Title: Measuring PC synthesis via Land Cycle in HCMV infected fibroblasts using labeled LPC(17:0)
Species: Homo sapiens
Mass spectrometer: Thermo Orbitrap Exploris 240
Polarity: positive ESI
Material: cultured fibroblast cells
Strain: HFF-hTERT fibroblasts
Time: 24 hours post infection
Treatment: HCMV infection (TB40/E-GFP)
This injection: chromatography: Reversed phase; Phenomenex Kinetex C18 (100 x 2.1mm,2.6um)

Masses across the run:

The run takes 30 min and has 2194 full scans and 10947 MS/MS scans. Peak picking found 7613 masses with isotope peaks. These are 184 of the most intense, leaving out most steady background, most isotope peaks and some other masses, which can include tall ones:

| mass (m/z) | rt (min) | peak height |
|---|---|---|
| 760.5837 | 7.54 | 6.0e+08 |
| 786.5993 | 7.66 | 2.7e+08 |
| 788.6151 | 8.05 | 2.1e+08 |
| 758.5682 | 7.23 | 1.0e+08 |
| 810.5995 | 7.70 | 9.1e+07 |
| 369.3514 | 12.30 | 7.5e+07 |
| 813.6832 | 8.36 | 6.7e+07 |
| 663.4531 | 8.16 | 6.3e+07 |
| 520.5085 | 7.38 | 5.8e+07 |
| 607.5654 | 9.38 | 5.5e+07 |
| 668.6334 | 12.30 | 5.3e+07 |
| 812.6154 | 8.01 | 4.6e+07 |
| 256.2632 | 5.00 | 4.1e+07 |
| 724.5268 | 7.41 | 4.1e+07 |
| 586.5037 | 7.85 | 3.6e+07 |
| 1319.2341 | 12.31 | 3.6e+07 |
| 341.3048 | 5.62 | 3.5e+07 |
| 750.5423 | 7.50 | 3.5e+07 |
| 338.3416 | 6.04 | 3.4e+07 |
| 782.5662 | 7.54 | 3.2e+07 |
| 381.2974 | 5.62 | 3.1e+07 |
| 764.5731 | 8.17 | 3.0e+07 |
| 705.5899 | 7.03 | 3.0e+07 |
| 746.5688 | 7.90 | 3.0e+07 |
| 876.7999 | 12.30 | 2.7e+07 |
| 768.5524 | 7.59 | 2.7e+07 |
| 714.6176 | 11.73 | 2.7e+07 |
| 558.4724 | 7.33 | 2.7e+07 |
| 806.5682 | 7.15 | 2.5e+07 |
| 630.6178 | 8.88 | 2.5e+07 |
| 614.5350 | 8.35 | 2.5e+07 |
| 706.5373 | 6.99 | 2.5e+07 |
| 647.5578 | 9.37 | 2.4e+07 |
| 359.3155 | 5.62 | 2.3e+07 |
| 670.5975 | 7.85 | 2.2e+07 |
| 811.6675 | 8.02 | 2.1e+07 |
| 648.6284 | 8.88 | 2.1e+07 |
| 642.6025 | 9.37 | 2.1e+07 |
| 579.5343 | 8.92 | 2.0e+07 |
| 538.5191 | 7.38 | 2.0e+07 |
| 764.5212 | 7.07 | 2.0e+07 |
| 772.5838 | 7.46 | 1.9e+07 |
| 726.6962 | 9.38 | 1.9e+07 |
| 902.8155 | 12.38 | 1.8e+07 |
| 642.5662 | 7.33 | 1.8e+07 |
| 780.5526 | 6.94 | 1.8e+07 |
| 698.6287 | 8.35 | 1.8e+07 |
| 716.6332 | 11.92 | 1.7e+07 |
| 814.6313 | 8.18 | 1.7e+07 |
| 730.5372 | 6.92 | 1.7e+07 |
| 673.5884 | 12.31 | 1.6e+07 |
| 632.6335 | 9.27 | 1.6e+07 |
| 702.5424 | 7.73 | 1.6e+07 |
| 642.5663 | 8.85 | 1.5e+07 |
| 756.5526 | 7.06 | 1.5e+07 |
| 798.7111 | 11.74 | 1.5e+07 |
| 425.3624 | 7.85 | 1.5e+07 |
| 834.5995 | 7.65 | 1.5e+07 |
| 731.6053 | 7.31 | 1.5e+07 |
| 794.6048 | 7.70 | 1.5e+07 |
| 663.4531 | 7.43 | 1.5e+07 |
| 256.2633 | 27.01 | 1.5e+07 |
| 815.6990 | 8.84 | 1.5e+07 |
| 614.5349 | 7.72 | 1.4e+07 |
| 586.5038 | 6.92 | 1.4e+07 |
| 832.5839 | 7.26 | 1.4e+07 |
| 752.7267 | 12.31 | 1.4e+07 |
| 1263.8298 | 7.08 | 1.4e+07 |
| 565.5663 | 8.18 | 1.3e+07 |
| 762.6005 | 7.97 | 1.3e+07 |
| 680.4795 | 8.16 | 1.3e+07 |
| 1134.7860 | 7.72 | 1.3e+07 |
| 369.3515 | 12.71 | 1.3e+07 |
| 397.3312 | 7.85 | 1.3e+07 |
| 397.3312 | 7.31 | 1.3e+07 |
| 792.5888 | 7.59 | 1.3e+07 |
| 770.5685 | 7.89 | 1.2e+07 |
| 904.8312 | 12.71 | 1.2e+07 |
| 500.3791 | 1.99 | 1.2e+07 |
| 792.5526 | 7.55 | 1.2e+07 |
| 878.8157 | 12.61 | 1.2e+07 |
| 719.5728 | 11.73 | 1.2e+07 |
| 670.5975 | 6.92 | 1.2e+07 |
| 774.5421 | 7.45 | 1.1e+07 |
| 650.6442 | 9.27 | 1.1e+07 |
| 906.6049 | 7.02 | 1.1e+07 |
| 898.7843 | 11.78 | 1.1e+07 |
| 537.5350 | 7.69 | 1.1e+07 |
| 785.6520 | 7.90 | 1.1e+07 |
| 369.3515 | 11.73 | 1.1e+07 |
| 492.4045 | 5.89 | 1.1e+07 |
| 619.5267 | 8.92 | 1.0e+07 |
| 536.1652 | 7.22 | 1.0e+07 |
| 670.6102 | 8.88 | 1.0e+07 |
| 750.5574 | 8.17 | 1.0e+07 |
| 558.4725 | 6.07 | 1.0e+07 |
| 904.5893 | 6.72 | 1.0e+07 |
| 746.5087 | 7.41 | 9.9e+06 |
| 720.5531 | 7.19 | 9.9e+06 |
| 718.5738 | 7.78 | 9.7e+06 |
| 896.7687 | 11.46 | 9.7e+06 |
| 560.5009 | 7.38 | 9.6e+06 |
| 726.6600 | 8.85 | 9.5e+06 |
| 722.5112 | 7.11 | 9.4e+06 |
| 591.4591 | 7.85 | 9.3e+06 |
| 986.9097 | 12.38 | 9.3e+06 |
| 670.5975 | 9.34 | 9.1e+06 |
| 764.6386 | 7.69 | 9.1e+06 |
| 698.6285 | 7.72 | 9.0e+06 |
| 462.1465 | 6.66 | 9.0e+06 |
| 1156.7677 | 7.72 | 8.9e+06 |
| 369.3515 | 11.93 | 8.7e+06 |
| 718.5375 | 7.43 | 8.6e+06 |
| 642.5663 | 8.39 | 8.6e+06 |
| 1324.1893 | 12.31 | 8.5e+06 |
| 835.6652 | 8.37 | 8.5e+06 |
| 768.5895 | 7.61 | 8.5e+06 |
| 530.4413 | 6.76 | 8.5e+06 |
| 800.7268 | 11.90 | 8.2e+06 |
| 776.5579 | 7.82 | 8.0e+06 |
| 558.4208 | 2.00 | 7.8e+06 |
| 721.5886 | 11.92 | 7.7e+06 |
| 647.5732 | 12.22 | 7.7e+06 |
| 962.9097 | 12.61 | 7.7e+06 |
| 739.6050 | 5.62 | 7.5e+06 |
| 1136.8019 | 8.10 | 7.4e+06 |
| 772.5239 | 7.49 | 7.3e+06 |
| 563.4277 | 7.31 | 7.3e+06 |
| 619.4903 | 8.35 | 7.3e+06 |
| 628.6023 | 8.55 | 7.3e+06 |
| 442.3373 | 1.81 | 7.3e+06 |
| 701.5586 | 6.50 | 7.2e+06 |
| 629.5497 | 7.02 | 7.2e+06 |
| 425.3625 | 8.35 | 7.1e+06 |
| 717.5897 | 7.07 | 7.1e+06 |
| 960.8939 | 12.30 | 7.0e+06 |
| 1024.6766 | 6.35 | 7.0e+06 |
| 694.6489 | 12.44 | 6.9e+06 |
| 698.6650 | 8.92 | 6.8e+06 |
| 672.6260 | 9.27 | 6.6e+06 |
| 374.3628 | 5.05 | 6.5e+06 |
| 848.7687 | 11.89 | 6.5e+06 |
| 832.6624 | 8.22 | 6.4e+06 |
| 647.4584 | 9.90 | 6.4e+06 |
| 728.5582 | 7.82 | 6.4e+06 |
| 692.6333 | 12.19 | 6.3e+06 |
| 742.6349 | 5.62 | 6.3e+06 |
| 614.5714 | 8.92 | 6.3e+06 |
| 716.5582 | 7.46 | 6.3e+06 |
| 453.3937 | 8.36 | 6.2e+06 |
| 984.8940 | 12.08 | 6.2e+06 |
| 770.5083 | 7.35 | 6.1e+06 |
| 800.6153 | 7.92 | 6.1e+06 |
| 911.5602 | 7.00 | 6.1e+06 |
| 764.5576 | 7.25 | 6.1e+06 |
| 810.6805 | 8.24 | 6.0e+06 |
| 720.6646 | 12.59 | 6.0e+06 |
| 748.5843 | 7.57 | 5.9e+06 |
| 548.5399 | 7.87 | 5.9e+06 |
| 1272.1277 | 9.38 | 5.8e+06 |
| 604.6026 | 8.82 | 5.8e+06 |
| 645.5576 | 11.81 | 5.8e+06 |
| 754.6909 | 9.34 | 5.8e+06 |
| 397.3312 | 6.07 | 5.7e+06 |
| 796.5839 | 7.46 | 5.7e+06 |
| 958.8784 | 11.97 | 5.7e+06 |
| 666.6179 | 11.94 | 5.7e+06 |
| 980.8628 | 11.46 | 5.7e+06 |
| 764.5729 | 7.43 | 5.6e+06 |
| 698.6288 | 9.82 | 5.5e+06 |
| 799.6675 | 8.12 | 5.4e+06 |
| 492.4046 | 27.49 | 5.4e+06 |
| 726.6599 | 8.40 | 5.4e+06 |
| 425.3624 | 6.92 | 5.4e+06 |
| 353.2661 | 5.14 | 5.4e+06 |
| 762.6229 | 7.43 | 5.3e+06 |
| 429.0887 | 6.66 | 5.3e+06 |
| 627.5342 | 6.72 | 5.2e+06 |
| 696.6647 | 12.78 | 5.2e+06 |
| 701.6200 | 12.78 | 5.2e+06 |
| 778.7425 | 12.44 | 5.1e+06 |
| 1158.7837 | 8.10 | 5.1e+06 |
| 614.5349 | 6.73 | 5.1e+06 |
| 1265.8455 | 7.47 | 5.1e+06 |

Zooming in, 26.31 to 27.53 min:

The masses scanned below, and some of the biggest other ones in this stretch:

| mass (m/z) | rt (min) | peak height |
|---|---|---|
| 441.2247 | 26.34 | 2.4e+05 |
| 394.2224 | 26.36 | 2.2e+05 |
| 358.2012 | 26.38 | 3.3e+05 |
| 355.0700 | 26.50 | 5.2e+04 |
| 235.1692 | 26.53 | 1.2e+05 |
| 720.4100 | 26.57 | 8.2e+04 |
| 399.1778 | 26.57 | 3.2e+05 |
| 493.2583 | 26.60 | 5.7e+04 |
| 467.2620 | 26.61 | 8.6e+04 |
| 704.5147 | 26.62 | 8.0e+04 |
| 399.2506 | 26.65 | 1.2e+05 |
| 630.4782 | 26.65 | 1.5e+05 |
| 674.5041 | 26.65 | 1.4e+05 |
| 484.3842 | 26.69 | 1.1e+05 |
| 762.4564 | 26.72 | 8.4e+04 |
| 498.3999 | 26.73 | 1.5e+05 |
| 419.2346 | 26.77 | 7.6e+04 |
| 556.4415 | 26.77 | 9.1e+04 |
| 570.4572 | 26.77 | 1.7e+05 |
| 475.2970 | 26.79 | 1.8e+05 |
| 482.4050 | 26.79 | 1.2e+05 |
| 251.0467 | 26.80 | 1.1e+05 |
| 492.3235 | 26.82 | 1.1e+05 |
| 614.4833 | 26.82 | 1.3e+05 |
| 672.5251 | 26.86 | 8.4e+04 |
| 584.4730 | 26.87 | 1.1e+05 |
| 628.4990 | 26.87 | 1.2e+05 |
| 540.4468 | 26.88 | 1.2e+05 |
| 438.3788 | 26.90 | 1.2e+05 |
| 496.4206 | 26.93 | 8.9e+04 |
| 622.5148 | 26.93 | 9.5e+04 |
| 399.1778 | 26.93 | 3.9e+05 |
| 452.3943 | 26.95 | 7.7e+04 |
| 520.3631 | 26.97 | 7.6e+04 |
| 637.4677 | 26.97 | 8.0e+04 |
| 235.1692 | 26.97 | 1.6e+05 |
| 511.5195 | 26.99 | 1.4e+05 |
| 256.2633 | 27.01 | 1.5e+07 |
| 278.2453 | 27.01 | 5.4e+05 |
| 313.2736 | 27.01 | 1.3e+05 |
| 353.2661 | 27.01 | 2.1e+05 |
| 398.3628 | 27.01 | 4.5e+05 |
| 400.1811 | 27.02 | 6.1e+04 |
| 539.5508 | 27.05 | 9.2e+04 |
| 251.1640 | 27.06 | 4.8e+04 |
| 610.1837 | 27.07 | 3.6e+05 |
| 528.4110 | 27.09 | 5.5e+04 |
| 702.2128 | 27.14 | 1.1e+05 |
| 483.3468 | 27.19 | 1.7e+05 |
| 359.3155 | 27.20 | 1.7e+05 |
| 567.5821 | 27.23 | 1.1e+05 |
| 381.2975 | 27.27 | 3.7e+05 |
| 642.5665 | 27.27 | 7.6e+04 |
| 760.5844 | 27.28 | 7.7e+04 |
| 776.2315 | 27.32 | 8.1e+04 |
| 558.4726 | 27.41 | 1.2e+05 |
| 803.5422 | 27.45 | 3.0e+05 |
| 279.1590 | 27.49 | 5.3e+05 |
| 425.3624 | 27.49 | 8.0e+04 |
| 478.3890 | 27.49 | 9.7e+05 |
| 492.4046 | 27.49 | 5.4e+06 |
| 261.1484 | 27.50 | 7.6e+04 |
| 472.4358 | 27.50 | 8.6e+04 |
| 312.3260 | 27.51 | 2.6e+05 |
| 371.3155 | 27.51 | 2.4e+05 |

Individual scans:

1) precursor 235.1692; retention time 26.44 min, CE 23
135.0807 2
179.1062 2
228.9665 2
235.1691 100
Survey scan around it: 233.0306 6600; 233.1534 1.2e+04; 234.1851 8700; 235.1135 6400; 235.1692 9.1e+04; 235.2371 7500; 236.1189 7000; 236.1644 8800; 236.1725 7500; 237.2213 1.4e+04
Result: Best ion formula, uncertain: C15H23O2+.
Fragment ions:
m/z 235.1691 precursor
m/z 179.1062 C11H15O2+ loss of C4H8
m/z 135.0807 C9H11O+

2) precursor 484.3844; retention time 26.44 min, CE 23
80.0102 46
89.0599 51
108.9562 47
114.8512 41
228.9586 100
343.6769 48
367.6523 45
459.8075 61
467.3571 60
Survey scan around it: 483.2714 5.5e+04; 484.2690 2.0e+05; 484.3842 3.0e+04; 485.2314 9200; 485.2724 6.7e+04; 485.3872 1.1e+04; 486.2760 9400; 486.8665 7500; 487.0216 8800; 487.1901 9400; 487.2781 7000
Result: Best ion formula, uncertain: C24H54NO8+. This scan alone may not settle the call. The spectrum may be mixed.

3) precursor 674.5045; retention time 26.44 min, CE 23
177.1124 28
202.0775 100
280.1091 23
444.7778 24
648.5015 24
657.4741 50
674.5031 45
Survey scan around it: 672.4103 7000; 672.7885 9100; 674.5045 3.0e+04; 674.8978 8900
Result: Ion C33H72NO12+, likely [M+NH4]+ of C33H68O12; structure open. Class: Organooxygen compounds. This scan alone may not settle the call.
Fragment ions:
m/z 674.5031 precursor
m/z 202.0775 C16H10+•
m/z 177.1124 C8H17O4+
Ranked candidates for C33H68O12 [M+NH4]+:
CCCCCCCCCCCOCCOCCOCCOCCOCCOCCOCCOCCOCCOCCOCCO: 0.46
not listed: 0.54

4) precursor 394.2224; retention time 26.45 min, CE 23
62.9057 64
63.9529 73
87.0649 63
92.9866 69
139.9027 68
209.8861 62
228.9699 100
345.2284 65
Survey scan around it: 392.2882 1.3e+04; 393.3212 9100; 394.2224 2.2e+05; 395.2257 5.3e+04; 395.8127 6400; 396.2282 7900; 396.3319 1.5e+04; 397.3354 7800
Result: Best ion formula, uncertain: C21H32NO6+. This ion alone may not settle the call. Much of the strong signal is not assigned to this ion.

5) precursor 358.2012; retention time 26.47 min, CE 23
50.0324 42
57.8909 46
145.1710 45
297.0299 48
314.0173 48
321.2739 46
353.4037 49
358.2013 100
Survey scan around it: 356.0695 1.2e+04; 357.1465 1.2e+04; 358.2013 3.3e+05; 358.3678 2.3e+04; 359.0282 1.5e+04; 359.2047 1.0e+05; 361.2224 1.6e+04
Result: Ion formula C21H28NO4+; adduct and structure open. This scan alone may not settle the call.

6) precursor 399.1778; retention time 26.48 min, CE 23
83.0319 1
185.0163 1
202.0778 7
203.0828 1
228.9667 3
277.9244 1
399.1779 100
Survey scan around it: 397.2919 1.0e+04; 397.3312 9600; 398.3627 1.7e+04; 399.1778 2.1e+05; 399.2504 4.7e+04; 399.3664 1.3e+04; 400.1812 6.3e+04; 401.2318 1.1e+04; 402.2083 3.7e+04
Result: Best ion formula, uncertain: C21H28NaO6+. This scan alone may not settle the call.
Fragment ions:
m/z 399.1779 precursor
m/z 202.0778 C16H10+•

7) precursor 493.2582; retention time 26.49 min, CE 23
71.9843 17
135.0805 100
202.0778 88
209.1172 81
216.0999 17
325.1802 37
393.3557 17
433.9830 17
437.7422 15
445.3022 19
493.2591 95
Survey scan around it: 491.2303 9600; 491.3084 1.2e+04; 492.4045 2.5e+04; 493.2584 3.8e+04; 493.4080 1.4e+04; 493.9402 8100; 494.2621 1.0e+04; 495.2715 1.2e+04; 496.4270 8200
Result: Candidate ion formulas, none certain: C30H37O6+, score 0.87; C22H43N2O6P2+, score 0.10. Under C30H37O6+: fragment formulas: 325.1802 C21H25O3+, 209.1172 C12H17O3+, 135.0805 C9H11O+.

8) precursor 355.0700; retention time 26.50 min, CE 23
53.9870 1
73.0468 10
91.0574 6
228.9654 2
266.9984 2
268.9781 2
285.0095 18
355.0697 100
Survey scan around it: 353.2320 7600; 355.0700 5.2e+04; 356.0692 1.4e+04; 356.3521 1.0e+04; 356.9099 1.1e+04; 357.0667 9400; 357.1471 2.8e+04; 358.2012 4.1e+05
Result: Likely siloxane background ion.

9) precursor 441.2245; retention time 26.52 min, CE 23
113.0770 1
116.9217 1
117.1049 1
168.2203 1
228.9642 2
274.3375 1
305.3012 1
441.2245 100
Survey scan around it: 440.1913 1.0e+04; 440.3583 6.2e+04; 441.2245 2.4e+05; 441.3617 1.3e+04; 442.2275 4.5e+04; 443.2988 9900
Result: Best ion formula, uncertain: C24H34NaO6+. This ion alone may not settle the call.

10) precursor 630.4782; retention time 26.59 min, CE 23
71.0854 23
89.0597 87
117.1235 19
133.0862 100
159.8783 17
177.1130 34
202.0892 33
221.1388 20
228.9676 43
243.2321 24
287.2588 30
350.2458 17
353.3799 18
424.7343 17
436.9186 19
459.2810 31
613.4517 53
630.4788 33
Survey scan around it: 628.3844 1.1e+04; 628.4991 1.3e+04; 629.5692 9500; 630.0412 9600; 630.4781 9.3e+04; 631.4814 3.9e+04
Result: Ion C31H68NO11+, likely [M+NH4]+ of C31H64O11; structure open. Class: Organooxygen compounds.
Fragment ions:
m/z 630.4788 precursor
m/z 613.4517 C31H65O11+ loss of NH3
m/z 459.2810 C20H43O11+
m/z 287.2588 C17H35O3+
m/z 243.2321 C15H31O2+
m/z 221.1388 C10H21O5+
m/z 177.1130 C8H17O4+
m/z 133.0862 C6H13O3+
m/z 89.0597 C4H9O2+
m/z 71.0854 C5H11+
Ranked candidates for C31H64O11 [M+NH4]+:
CCCCCCCCCCCOCCOCCOCCOCCOCCOCCOCCOCCOCCOCCO: 0.51
not listed: 0.49

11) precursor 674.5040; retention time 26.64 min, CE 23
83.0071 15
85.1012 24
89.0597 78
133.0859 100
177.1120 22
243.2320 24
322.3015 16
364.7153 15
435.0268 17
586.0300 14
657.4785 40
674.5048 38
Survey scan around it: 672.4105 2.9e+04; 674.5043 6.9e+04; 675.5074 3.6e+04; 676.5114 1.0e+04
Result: Ion C33H72NO12+, likely [M+NH4]+ of C33H68O12; structure open. Class: Organooxygen compounds.
Fragment ions:
m/z 674.5048 precursor
m/z 657.4785 C33H69O12+ loss of NH3
m/z 243.2320 C15H31O2+
m/z 177.1120 C8H17O4+
m/z 133.0859 C6H13O3+
m/z 89.0597 C4H9O2+
m/z 85.1012 C6H13+
Ranked candidates for C33H68O12 [M+NH4]+:
CCCCCCCCCCCOCCOCCOCCOCCOCCOCCOCCOCCOCCOCCOCCO: 0.51
not listed: 0.49

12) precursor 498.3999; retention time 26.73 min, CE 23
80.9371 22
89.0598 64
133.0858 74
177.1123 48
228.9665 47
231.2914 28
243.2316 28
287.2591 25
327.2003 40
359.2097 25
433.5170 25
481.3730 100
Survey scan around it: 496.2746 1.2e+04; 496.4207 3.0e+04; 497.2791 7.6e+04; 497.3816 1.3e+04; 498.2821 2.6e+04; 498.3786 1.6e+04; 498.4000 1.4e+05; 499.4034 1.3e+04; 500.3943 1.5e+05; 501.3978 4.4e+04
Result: Ion C25H56NO8+, likely [M+NH4]+ of C25H52O8; structure open. Class: Organooxygen compounds.
Fragment ions:
m/z 481.3730 C25H53O8+ loss of NH3
m/z 327.2003 C14H31O8+
m/z 243.2316 C15H31O2+
m/z 177.1123 C8H17O4+
m/z 133.0858 C6H13O3+
m/z 89.0598 C4H9O2+
Ranked candidates for C25H52O8 [M+NH4]+:
CCCCCCCCCCCOCCOCCOCCOCCOCCOCCOCCO: 0.51
not listed: 0.49

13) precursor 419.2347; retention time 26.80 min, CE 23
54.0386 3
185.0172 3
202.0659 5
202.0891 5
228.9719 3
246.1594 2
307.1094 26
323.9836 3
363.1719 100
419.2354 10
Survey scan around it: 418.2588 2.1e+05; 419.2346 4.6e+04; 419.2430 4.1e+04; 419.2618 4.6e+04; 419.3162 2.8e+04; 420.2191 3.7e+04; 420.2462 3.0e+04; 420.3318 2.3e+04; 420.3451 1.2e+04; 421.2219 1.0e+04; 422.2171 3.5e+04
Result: Ion formula C24H36O4P+; adduct and structure open. May be an in-source fragment.
Fragment ions:
m/z 419.2354 precursor
m/z 363.1719 C20H28O4P+ loss of C4H8
m/z 307.1094 C16H20O4P+

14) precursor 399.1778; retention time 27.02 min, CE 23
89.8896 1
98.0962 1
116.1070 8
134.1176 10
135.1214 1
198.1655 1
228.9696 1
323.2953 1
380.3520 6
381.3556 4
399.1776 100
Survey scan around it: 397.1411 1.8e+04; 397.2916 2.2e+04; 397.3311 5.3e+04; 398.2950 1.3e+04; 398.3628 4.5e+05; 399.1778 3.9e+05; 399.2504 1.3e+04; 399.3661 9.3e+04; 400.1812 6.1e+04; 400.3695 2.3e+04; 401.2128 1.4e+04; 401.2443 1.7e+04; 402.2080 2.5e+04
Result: No confident match or formula.

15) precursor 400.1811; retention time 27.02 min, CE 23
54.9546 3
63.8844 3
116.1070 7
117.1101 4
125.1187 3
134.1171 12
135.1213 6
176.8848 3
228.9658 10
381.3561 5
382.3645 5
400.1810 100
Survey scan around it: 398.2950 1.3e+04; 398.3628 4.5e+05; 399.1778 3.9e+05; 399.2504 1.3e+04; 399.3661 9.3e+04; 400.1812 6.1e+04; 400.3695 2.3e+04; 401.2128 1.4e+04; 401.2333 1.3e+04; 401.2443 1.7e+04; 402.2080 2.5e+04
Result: Unknown.

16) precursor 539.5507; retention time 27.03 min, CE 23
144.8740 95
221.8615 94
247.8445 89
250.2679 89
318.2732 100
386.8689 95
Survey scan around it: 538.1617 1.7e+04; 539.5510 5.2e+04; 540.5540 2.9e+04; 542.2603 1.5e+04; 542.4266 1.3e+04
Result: Likely inorganic or metal-containing ion.

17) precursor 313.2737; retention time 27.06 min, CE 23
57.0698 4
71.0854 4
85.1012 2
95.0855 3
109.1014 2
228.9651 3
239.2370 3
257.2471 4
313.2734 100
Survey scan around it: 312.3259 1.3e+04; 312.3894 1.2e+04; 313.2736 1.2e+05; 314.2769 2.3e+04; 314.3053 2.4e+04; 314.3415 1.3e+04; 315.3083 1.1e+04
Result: Tentatively the lipid MG 16:0 (C19H38O4, [M+H-H2O]+).
Fragment ions:
m/z 313.2734 precursor
m/z 257.2471 C16H33O2+ loss of C3H4O
m/z 239.2370 C16H31O+ loss of C3H6O2
m/z 109.1014 C8H13+
m/z 95.0855 C7H11+
m/z 85.1012 C6H13+
m/z 71.0854 C5H11+
m/z 57.0698 C4H9+

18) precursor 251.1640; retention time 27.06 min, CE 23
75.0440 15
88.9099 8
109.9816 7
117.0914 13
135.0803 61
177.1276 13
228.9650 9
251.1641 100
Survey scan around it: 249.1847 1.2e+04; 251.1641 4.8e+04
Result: Ion formula C15H23O3+; adduct and structure open.
Fragment ions:
m/z 251.1641 precursor
m/z 177.1276 C12H17O+ loss of C3H6O2
m/z 135.0803 C9H11O+
m/z 117.0914 C6H13O2+
m/z 75.0440 C3H7O2+

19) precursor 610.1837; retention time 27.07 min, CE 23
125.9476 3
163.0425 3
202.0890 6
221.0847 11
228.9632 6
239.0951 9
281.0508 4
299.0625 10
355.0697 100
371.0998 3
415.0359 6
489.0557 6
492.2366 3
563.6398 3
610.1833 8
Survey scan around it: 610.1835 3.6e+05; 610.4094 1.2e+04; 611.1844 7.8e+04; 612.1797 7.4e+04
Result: Likely siloxane background ion.

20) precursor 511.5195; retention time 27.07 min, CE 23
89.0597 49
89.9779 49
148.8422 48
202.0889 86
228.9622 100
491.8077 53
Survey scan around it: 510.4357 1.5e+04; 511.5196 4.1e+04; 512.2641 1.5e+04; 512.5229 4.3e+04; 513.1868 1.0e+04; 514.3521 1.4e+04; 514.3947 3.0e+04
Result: Likely inorganic or metal-containing ion.

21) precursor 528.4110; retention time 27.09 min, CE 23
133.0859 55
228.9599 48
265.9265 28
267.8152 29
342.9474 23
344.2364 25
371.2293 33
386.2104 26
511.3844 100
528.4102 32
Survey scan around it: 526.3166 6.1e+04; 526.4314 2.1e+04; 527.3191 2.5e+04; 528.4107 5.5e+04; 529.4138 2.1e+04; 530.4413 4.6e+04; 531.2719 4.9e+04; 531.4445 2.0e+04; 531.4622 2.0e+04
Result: Ion formula C26H58NO9+; adduct and structure open. This scan alone may not settle the call.

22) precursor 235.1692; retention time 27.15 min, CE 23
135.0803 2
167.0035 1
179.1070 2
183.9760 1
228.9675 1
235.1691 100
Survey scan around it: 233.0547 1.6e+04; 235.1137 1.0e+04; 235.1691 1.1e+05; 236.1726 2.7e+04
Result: Ion formula C15H23O2+; adduct and structure open.
Fragment ions:
m/z 235.1691 precursor
m/z 179.1070 C11H15O2+ loss of C4H8
m/z 135.0803 C9H11O+

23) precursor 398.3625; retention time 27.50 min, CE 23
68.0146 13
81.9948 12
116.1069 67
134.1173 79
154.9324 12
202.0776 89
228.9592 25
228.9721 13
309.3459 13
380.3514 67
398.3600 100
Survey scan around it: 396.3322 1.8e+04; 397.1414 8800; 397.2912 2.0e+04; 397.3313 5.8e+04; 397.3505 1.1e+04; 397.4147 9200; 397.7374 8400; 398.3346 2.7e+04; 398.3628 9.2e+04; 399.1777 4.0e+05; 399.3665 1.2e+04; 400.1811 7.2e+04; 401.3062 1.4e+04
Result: Losses from the precursor: H2O to 380.3514.

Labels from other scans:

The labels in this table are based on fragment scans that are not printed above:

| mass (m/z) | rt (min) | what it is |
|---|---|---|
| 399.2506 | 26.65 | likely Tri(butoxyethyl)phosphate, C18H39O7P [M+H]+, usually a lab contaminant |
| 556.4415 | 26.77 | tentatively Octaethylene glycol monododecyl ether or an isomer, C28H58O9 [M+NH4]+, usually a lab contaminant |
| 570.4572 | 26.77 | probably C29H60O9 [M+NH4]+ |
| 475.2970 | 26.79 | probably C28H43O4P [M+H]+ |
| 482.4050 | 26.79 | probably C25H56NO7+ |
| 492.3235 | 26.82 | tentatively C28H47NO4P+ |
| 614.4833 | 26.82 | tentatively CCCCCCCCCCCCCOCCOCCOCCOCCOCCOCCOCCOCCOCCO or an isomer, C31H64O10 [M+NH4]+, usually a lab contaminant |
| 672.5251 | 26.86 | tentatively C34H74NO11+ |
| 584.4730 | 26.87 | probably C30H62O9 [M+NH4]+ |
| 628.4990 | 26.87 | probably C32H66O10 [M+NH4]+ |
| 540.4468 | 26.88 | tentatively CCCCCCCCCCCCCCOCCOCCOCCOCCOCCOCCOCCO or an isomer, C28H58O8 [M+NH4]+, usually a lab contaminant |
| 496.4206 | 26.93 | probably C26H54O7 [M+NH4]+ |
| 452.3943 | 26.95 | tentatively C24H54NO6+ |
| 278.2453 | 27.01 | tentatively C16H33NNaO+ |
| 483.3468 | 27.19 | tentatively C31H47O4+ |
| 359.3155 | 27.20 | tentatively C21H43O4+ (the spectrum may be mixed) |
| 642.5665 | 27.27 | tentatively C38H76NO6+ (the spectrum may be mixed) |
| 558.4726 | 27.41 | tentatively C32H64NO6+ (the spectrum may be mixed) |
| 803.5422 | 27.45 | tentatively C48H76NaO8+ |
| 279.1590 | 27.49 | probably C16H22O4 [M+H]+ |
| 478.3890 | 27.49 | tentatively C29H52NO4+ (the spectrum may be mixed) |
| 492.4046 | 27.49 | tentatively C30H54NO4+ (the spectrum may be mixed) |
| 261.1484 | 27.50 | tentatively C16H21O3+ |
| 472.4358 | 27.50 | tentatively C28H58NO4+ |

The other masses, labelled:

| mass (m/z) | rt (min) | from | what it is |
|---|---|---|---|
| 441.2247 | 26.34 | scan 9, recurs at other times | tentatively C24H34NaO6+ (perhaps background, or a peak's tail) |
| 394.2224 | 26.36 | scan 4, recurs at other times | tentatively C21H32NO6+ (the spectrum may be mixed) (perhaps background, or a peak's tail) |
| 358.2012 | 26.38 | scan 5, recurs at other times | probably C21H28NO4+ (perhaps background, or a peak's tail) |
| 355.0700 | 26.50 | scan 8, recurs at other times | probably a siloxane background ion (perhaps background, or a peak's tail) |
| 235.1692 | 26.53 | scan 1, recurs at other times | tentatively C15H23O2+ (perhaps background, or a peak's tail) |
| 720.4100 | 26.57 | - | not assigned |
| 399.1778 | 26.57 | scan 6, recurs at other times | tentatively C21H28NaO6+ (perhaps background, or a peak's tail) |
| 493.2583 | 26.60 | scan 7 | not assigned |
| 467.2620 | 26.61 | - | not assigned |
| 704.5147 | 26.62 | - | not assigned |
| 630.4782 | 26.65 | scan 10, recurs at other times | probably C31H64O11 [M+NH4]+ (perhaps background, or a peak's tail) |
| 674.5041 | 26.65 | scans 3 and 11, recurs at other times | probably C33H68O12 [M+NH4]+ (perhaps background, or a peak's tail) |
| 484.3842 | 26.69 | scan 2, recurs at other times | tentatively C24H54NO8+ (the spectrum may be mixed) (perhaps background, or a peak's tail) |
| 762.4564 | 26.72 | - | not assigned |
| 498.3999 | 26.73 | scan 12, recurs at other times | probably C25H52O8 [M+NH4]+ (perhaps background, or a peak's tail) |
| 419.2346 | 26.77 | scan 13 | probably C24H36O4P+ |
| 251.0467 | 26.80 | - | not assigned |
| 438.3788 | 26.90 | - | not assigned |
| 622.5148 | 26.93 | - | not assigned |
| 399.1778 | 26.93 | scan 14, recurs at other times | not assigned (perhaps background, or a peak's tail) |
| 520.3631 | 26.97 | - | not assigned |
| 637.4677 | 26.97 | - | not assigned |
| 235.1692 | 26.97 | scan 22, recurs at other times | C15H23O2+ (perhaps background, or a peak's tail) |
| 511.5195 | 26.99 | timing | probably [2M+H]+ of the molecule that gives 278.2453 (tentatively C16H33NO) |
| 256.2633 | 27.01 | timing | probably [M+H]+ of the molecule that gives 278.2453 (tentatively C16H33NO) |
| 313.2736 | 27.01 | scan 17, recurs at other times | tentatively MG 16:0, C19H38O4 [M+H-H2O]+ (perhaps background, or a peak's tail) |
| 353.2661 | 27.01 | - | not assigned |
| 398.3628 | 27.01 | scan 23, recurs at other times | not assigned (perhaps background, or a peak's tail) |
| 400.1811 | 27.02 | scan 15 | not assigned |
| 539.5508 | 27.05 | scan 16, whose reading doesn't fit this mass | not assigned |
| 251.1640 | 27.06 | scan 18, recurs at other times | C15H23O3+ (perhaps background, or a peak's tail) |
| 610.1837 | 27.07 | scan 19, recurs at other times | probably a siloxane background ion (perhaps background, or a peak's tail) |
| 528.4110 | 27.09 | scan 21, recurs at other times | probably C26H58NO9+ (perhaps background, or a peak's tail) |
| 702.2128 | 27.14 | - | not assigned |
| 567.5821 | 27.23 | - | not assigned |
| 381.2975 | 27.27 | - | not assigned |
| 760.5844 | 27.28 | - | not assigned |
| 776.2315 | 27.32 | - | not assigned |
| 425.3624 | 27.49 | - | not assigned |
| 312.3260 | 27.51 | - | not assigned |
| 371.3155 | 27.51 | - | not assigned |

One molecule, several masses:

- At 27.01 min, 3 masses probably come from one molecule, C16H33NO: 278.2453 [M+Na]+, 256.2633 [M+H]+ and 511.5195 [2M+H]+.